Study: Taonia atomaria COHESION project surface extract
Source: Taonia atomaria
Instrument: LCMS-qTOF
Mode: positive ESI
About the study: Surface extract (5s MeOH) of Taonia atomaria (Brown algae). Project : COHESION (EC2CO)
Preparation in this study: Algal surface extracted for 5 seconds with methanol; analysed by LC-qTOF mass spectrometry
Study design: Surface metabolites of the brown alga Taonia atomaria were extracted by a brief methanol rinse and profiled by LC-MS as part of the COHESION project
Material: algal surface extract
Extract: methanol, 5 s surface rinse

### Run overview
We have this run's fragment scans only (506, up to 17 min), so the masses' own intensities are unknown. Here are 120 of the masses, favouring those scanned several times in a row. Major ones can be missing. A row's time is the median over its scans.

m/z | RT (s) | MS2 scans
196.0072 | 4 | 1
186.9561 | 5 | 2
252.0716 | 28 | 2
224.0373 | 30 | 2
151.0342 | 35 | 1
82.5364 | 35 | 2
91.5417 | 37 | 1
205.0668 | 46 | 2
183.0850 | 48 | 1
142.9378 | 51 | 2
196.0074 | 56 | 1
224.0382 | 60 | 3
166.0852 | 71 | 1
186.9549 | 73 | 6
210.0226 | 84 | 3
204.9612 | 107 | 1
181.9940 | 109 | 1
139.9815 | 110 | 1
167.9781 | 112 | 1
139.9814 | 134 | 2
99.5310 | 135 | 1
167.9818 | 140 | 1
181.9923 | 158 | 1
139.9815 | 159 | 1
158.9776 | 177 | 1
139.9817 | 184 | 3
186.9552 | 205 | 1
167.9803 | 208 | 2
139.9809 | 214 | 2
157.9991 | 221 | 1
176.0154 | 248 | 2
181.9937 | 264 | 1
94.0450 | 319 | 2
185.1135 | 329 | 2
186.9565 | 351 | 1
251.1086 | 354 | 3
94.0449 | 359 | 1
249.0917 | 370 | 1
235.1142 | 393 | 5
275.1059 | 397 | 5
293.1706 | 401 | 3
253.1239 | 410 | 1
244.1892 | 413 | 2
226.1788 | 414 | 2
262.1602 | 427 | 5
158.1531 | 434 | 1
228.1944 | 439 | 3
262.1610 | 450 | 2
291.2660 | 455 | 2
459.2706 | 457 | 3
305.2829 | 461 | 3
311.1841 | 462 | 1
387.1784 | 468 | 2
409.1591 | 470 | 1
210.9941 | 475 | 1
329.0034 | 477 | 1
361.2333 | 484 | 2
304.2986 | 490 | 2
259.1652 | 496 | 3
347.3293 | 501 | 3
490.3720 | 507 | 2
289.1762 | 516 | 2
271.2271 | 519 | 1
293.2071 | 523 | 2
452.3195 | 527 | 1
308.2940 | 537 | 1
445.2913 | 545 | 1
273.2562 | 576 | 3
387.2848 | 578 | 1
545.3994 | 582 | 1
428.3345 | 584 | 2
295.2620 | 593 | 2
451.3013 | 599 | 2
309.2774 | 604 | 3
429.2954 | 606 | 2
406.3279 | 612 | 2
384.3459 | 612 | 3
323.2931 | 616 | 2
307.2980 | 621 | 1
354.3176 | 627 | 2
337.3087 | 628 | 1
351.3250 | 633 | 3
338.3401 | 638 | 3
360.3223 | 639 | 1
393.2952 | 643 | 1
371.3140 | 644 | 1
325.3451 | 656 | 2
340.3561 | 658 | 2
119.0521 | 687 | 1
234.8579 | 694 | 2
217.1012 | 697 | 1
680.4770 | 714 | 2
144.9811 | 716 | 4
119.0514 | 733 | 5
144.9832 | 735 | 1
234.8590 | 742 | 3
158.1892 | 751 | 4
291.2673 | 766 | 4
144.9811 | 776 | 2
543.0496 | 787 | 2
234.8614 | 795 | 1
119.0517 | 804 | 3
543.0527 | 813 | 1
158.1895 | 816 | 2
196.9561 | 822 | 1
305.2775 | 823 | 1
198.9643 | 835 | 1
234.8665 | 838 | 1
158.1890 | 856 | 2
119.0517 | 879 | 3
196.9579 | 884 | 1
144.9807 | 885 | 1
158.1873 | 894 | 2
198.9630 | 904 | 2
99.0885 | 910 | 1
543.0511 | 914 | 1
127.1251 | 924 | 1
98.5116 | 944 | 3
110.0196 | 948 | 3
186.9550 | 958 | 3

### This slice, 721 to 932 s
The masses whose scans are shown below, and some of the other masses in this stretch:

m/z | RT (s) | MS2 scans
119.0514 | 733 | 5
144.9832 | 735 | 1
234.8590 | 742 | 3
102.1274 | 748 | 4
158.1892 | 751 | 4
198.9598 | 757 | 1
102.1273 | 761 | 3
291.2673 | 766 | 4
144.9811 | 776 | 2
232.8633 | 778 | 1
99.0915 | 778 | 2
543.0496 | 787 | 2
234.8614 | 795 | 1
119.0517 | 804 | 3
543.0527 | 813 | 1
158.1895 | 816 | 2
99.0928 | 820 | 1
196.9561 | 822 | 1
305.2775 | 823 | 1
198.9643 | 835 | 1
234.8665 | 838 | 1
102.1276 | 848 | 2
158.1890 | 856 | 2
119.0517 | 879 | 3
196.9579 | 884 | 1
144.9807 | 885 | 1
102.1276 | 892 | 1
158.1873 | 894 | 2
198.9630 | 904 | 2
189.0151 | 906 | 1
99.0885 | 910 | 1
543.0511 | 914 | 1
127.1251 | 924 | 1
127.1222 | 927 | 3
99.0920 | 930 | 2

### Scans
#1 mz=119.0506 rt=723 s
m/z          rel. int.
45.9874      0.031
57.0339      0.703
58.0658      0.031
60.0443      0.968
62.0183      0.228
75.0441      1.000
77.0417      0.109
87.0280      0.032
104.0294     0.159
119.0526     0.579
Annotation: Mass differences fit C2H2O to 77.0417. Formula: undetermined. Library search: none.

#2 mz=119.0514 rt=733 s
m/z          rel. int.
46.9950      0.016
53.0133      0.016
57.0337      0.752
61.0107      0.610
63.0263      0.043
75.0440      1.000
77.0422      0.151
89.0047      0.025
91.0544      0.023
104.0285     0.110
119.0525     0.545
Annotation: Ion formula C5H11OS+; adduct and structure open. Confidence 0.98. Class: Organooxygen compounds.
Peaks:
  119.0525 = C5H11OS+ (precursor)
  77.0422 = C3H9S+ loss of C2H2O
  63.0263 = C2H7S+ loss of C3H4O
  61.0107 = C2H5S+ loss of C3H6O
  57.0337 = C3H5O+ loss of C2H6S

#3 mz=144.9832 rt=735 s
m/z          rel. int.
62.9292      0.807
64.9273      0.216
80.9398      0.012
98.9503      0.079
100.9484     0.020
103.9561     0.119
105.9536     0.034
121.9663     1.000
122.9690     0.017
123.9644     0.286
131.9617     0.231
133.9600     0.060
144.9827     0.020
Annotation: Reads as inorganic or metal-containing ion. Confidence 0.80.

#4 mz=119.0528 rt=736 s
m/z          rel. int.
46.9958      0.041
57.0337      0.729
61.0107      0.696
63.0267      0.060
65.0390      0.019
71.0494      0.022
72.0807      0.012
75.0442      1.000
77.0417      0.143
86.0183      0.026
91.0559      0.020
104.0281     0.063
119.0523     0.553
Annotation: Likely formula C5H10OS ([M+H]+, ion C5H11OS+). Confidence 0.86.
Peaks:
  119.0523 = C5H11OS+ (precursor)
  77.0417 = C3H9S+ loss of C2H2O
  63.0267 = C2H7S+ loss of C3H4O
  61.0107 = C2H5S+ loss of C3H6O
  57.0337 = C3H5O+ loss of C2H6S
  46.9958 = CH3S+ loss of C4H8O

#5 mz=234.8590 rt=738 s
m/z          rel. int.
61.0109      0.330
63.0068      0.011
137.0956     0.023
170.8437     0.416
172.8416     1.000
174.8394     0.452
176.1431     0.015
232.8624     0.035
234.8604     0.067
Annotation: Reads as inorganic or metal-containing ion. Confidence 0.80.

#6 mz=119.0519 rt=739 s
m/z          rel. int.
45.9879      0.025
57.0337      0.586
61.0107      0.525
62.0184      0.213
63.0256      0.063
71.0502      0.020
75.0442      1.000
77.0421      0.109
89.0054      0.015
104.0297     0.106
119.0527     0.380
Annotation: Ion formula C5H11OS+; adduct and structure open. Confidence 0.98. Class: Organooxygen compounds.
Peaks:
  119.0527 = C5H11OS+ (precursor)
  77.0421 = C3H9S+ loss of C2H2O
  63.0256 = C2H7S+ loss of C3H4O
  61.0107 = C2H5S+ loss of C3H6O
  57.0337 = C3H5O+ loss of C2H6S

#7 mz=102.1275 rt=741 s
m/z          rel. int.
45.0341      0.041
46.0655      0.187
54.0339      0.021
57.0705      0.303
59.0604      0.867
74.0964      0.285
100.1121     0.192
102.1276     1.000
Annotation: Likely formula C6H15N ([M+H]+, ion C6H16N+).

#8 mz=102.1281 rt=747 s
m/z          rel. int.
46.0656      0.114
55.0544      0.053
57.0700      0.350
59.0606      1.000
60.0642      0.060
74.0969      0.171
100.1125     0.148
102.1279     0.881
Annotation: Mass differences fit C2H4 to 74.0969, C2H7N to 57.0700, C4H8 to 46.0656. Fragments with one fitting formula: 100.1125 C6H14N+, 74.0969 C4H12N+, 57.0700 C4H9+, 46.0656 C2H8N+. Formula: undetermined. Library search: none.

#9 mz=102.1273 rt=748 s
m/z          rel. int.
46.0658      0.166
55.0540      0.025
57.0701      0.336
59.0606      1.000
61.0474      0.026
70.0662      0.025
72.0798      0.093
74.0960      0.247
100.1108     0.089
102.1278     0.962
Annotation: Likely formula C6H15N ([M+H]+, ion C6H16N+).

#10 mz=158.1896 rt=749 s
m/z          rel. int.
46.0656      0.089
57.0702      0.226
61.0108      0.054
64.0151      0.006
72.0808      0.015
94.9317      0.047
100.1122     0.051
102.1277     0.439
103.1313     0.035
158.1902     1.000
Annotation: Likely formula C10H23N ([M+H]+, ion C10H24N+). Confidence 0.89. Class: Organonitrogen compounds.
Structure candidates for C10H23N [M+H]+, most likely first:
  N-butyl-N-ethylbutan-1-amine, CCCCN(CC)CCCC 0.08
  N,N-dipropylbutan-1-amine, CCCCN(CCC)CCC 0.06
  something else 0.86
Peaks:
  158.1902 = C10H24N+ (precursor)
  102.1277 = C6H16N+ loss of C4H8
  100.1122 = C6H14N+ loss of C4H10
  57.0702 = C4H9+
  46.0656 = C2H8N+

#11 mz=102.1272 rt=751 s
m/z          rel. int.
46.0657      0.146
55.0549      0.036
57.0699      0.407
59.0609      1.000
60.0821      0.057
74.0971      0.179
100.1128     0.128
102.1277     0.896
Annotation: Likely formula C6H15N ([M+H]+, ion C6H16N+).

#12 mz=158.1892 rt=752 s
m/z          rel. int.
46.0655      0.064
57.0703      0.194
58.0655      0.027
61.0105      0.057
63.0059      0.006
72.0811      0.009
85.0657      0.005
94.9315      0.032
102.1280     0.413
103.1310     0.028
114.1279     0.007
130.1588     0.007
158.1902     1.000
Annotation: Likely formula C10H23N ([M+H]+, ion C10H24N+). Confidence 0.90. Class: Organonitrogen compounds.
Structure candidates for C10H23N [M+H]+, most likely first:
  N-butyl-N-ethylbutan-1-amine, CCCCN(CC)CCCC 0.06
  N,N-dipropylbutan-1-amine, CCCCN(CCC)CCC 0.04
  something else 0.90
Peaks:
  158.1902 = C10H24N+ (precursor)
  102.1280 = C6H16N+ loss of C4H8
  58.0655 = C3H8N+
  57.0703 = C4H9+
  46.0655 = C2H8N+

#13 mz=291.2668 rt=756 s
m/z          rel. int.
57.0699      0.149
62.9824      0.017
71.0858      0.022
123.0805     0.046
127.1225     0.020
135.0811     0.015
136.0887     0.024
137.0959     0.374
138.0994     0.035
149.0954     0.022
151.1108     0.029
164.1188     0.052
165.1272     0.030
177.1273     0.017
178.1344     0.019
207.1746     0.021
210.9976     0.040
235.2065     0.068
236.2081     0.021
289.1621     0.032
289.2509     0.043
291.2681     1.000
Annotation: Tentative composition C20H35O+. A better scan would help confirm this. Confidence 0.76.
Peaks:
  291.2681 = C20H35O+ (precursor)
  235.2065 = C16H27O+ loss of C4H8
  207.1746 = C14H23O+ loss of C6H12
  177.1273 = C12H17O+
  165.1272 = C11H17O+
  164.1188 = C11H16O+•
  151.1108 = C10H15O+
  149.0954 = C10H13O+
  137.0959 = C9H13O+
  135.0811 = C9H11O+
  123.0805 = C8H11O+
  71.0858 = C5H11+
  57.0699 = C4H9+

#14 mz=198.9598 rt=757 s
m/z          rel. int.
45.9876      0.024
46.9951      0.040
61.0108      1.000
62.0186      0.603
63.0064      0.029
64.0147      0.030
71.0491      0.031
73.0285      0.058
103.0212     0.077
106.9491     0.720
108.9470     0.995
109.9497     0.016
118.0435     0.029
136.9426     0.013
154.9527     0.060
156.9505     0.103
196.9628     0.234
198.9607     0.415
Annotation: Mass differences fit C2H2O to 156.9505. Formula: undetermined. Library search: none.

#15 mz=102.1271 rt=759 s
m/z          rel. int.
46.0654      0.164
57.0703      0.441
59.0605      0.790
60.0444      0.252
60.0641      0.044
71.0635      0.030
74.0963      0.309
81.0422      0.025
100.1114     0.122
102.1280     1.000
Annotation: Likely formula C6H15N ([M+H]+, ion C6H16N+).

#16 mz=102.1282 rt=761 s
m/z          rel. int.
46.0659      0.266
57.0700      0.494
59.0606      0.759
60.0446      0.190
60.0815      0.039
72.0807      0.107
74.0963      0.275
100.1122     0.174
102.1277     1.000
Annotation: Mass differences fit C2H7N to 57.0700, C4H8 to 46.0659. Fragments with one fitting formula: 100.1122 C6H14N+, 74.0963 C4H12N+, 72.0807 C4H10N+, 60.0815 C3H10N+, 57.0700 C4H9+, 46.0659 C2H8N+. Formula: undetermined. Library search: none.

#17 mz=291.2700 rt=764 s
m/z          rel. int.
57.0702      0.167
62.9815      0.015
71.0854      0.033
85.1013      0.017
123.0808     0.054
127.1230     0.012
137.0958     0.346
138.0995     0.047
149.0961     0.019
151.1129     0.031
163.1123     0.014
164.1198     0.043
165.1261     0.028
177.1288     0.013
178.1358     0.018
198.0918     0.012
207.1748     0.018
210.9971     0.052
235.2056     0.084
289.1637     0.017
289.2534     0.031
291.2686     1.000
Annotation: Fragments with one fitting formula: 123.0808 C8H11O+, 71.0854 C5H11+, 57.0702 C4H9+. Formula: undetermined. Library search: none.

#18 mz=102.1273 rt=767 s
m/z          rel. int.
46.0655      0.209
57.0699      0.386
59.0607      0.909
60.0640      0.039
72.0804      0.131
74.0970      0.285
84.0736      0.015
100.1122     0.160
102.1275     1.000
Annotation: Likely formula C6H15N ([M+H]+, ion C6H16N+).

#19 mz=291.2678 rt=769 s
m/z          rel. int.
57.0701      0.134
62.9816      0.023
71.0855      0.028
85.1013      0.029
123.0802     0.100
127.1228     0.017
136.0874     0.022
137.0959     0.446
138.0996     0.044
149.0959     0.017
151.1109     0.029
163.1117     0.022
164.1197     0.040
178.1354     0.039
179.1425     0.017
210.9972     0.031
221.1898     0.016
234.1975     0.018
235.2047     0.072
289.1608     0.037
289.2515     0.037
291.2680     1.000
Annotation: Tentative composition C20H35O+. A better scan would help confirm this. Confidence 0.65.
Peaks:
  291.2680 = C20H35O+ (precursor)
  235.2047 = C16H27O+ loss of C4H8
  163.1117 = C11H15O+
  151.1109 = C10H15O+
  137.0959 = C9H13O+
  123.0802 = C8H11O+
  85.1013 = C6H13+
  71.0855 = C5H11+
  57.0701 = C4H9+

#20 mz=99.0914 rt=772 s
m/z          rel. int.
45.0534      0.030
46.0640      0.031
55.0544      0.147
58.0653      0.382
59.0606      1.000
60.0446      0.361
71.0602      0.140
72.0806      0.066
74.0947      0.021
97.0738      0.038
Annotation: Ion formula C5H11N2+; adduct and structure open. Confidence 1.00.
Peaks:
  72.0806 = C4H10N+ loss of HCN
  71.0602 = C3H7N2+ loss of C2H4
  59.0606 = C2H7N2+ loss of C3H4
  58.0653 = C3H8N+ loss of C2H3N
  55.0544 = C4H7+ loss of CH4N2

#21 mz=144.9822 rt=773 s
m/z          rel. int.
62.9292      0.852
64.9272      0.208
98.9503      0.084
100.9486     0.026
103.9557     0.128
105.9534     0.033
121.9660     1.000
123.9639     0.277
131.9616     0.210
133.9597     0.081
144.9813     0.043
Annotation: Reads as inorganic or metal-containing ion. Confidence 0.80.

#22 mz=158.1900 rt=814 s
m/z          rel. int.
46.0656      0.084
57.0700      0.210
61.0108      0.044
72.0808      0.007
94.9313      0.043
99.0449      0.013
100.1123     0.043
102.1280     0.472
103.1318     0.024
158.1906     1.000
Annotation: Likely formula C10H23N ([M+H]+, ion C10H24N+). Confidence 0.90. Class: Organonitrogen compounds.
Structure candidates for C10H23N [M+H]+, most likely first:
  N-butyl-N-ethylbutan-1-amine, CCCCN(CC)CCCC 0.06
  N,N-dipropylbutan-1-amine, CCCCN(CCC)CCC 0.04
  something else 0.90
Peaks:
  158.1906 = C10H24N+ (precursor)
  102.1280 = C6H16N+ loss of C4H8
  100.1123 = C6H14N+ loss of C4H10
  57.0700 = C4H9+
  46.0656 = C2H8N+

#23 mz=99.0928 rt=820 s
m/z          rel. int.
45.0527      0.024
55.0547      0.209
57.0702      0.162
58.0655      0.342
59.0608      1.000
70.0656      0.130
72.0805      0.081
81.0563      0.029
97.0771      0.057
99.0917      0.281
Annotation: Ion formula C5H11N2+; adduct and structure open. Confidence 0.90.
Peaks:
  99.0917 = C5H11N2+ (precursor)
  72.0805 = C4H10N+ loss of HCN
  70.0656 = C4H8N+ loss of CH3N
  59.0608 = C2H7N2+ loss of C3H4
  58.0655 = C3H8N+ loss of C2H3N
  57.0702 = C4H9+ loss of CH2N2
  55.0547 = C4H7+ loss of CH4N2

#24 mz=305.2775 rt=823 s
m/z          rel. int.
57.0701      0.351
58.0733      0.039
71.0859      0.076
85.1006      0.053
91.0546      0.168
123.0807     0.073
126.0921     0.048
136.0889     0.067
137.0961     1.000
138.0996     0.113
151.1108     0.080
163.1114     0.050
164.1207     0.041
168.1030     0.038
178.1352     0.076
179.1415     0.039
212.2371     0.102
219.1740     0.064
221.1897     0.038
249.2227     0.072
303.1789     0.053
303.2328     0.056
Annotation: Fragments with one fitting formula: 91.0546 C7H7+, 85.1006 C6H13+, 71.0859 C5H11+, 57.0701 C4H9+. Ranked ion formulas (unconfirmed): C16H37N2O3+, score 0.34. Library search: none.

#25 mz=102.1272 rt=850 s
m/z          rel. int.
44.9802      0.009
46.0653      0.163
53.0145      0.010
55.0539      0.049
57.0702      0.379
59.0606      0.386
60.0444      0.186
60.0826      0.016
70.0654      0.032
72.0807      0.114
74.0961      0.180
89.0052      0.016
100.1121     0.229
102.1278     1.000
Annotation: Likely formula C6H15N ([M+H]+, ion C6H16N+). Confidence 0.99. Class: Organonitrogen compounds.
Structure candidates for C6H15N [M+H]+, most likely first:
  N,N-dimethylbutylamine, CCCCN(C)C 0.20
  Triethylamine, CCN(CC)CC 0.11
  hexylamine, CCCCCCN 0.04
  something else 0.65
Peaks:
  102.1278 = C6H16N+ (precursor)
  74.0961 = C4H12N+ loss of C2H4
  72.0807 = C4H10N+ loss of C2H6
  57.0702 = C4H9+ loss of C2H7N
  55.0539 = C4H7+
  46.0653 = C2H8N+ loss of C4H8

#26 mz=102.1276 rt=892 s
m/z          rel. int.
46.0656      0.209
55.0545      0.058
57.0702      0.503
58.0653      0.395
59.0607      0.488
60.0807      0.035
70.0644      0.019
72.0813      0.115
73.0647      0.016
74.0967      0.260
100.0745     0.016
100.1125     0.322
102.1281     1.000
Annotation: Likely formula C6H15N ([M+H]+, ion C6H16N+). Confidence 0.91. Class: Organonitrogen compounds.
Structure candidates for C6H15N [M+H]+, most likely first:
  N,N-dimethylbutylamine, CCCCN(C)C 0.39
  Triethylamine, CCN(CC)CC 0.24
  something else 0.37
Peaks:
  102.1281 = C6H16N+ (precursor)
  74.0967 = C4H12N+ loss of C2H4
  72.0813 = C4H10N+ loss of C2H6
  60.0807 = C3H10N+ loss of C3H6
  58.0653 = C3H8N+ loss of C3H8
  57.0702 = C4H9+ loss of C2H7N
  55.0545 = C4H7+
  46.0656 = C2H8N+ loss of C4H8

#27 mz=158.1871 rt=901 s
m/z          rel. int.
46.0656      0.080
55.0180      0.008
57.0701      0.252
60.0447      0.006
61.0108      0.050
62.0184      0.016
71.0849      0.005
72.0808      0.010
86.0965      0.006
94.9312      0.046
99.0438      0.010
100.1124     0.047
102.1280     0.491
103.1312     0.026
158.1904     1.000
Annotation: Formula: undetermined. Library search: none.

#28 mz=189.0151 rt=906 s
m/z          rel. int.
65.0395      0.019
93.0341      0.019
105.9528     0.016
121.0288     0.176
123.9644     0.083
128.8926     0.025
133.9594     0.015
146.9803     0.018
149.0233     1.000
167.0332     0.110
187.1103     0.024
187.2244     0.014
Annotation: Likely formula C8H6O4 ([M+Na]+, ion C8H6NaO4+). A better scan would help confirm this. Confidence 0.72.
Structure candidates for C8H6O4 [M+Na]+, most likely first:
  Terephthalic acid, O=C(O)c1ccc(C(=O)O)cc1 0.28
  something else 0.72
Peaks:
  149.0233 = C8H5O3+ loss of HNaO
  121.0288 = C7H5O2+ loss of CHNaO2

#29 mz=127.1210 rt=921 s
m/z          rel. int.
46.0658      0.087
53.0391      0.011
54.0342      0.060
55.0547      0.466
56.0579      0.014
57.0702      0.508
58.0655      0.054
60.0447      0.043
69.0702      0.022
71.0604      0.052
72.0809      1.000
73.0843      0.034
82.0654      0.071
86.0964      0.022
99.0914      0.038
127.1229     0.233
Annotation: Fragments with one fitting formula: 46.0658 C2H8N+. Formula: undetermined. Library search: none.

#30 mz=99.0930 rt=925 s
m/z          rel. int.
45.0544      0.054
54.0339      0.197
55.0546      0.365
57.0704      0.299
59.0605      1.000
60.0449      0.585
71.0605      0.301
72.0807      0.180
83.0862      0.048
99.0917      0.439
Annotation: Likely formula C5H10N2 ([M+H]+, ion C5H11N2+). Confidence 0.86.
Peaks:
  99.0917 = C5H11N2+ (precursor)
  72.0807 = C4H10N+ loss of HCN
  71.0605 = C3H7N2+ loss of C2H4
  59.0605 = C2H7N2+ loss of C3H4
  57.0704 = C4H9+ loss of CH2N2
  55.0546 = C4H7+ loss of CH4N2
  54.0339 = C3H4N+ loss of C2H7N

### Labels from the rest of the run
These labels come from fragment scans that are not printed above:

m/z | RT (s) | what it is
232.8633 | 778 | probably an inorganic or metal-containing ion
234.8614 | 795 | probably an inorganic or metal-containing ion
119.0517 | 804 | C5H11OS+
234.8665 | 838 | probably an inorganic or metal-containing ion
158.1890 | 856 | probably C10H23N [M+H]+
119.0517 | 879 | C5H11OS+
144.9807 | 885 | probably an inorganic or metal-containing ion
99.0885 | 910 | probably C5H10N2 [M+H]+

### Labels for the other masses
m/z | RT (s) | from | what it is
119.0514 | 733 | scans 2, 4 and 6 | probably C5H10OS [M+H]+
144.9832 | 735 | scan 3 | probably an inorganic or metal-containing ion
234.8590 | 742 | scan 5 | probably an inorganic or metal-containing ion
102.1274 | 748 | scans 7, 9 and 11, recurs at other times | probably C6H15N [M+H]+ (perhaps background, or a peak's tail)
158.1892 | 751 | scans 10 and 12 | probably C10H23N [M+H]+
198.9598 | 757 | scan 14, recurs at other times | unlabelled (perhaps background, or a peak's tail)
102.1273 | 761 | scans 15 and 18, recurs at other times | probably C6H15N [M+H]+ (perhaps background, or a peak's tail)
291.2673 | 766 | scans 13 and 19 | tentatively C20H35O+
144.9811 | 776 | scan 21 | probably an inorganic or metal-containing ion
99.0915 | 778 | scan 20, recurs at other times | C5H11N2+ (perhaps background, or a peak's tail)
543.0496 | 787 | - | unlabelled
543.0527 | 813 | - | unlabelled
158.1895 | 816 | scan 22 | probably C10H23N [M+H]+
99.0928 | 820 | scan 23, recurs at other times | C5H11N2+ (perhaps background, or a peak's tail)
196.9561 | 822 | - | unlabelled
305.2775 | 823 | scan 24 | unlabelled
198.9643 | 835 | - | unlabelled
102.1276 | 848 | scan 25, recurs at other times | probably C6H15N [M+H]+ (perhaps background, or a peak's tail)
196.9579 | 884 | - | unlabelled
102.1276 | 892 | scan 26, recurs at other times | probably C6H15N [M+H]+ (perhaps background, or a peak's tail)
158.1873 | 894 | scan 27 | unlabelled
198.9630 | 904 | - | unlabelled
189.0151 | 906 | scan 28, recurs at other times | probably C8H6O4 [M+Na]+ (perhaps background, or a peak's tail)
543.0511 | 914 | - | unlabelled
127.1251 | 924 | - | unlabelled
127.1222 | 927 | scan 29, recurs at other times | unlabelled (perhaps background, or a peak's tail)
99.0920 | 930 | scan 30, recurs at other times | probably C5H10N2 [M+H]+ (perhaps background, or a peak's tail)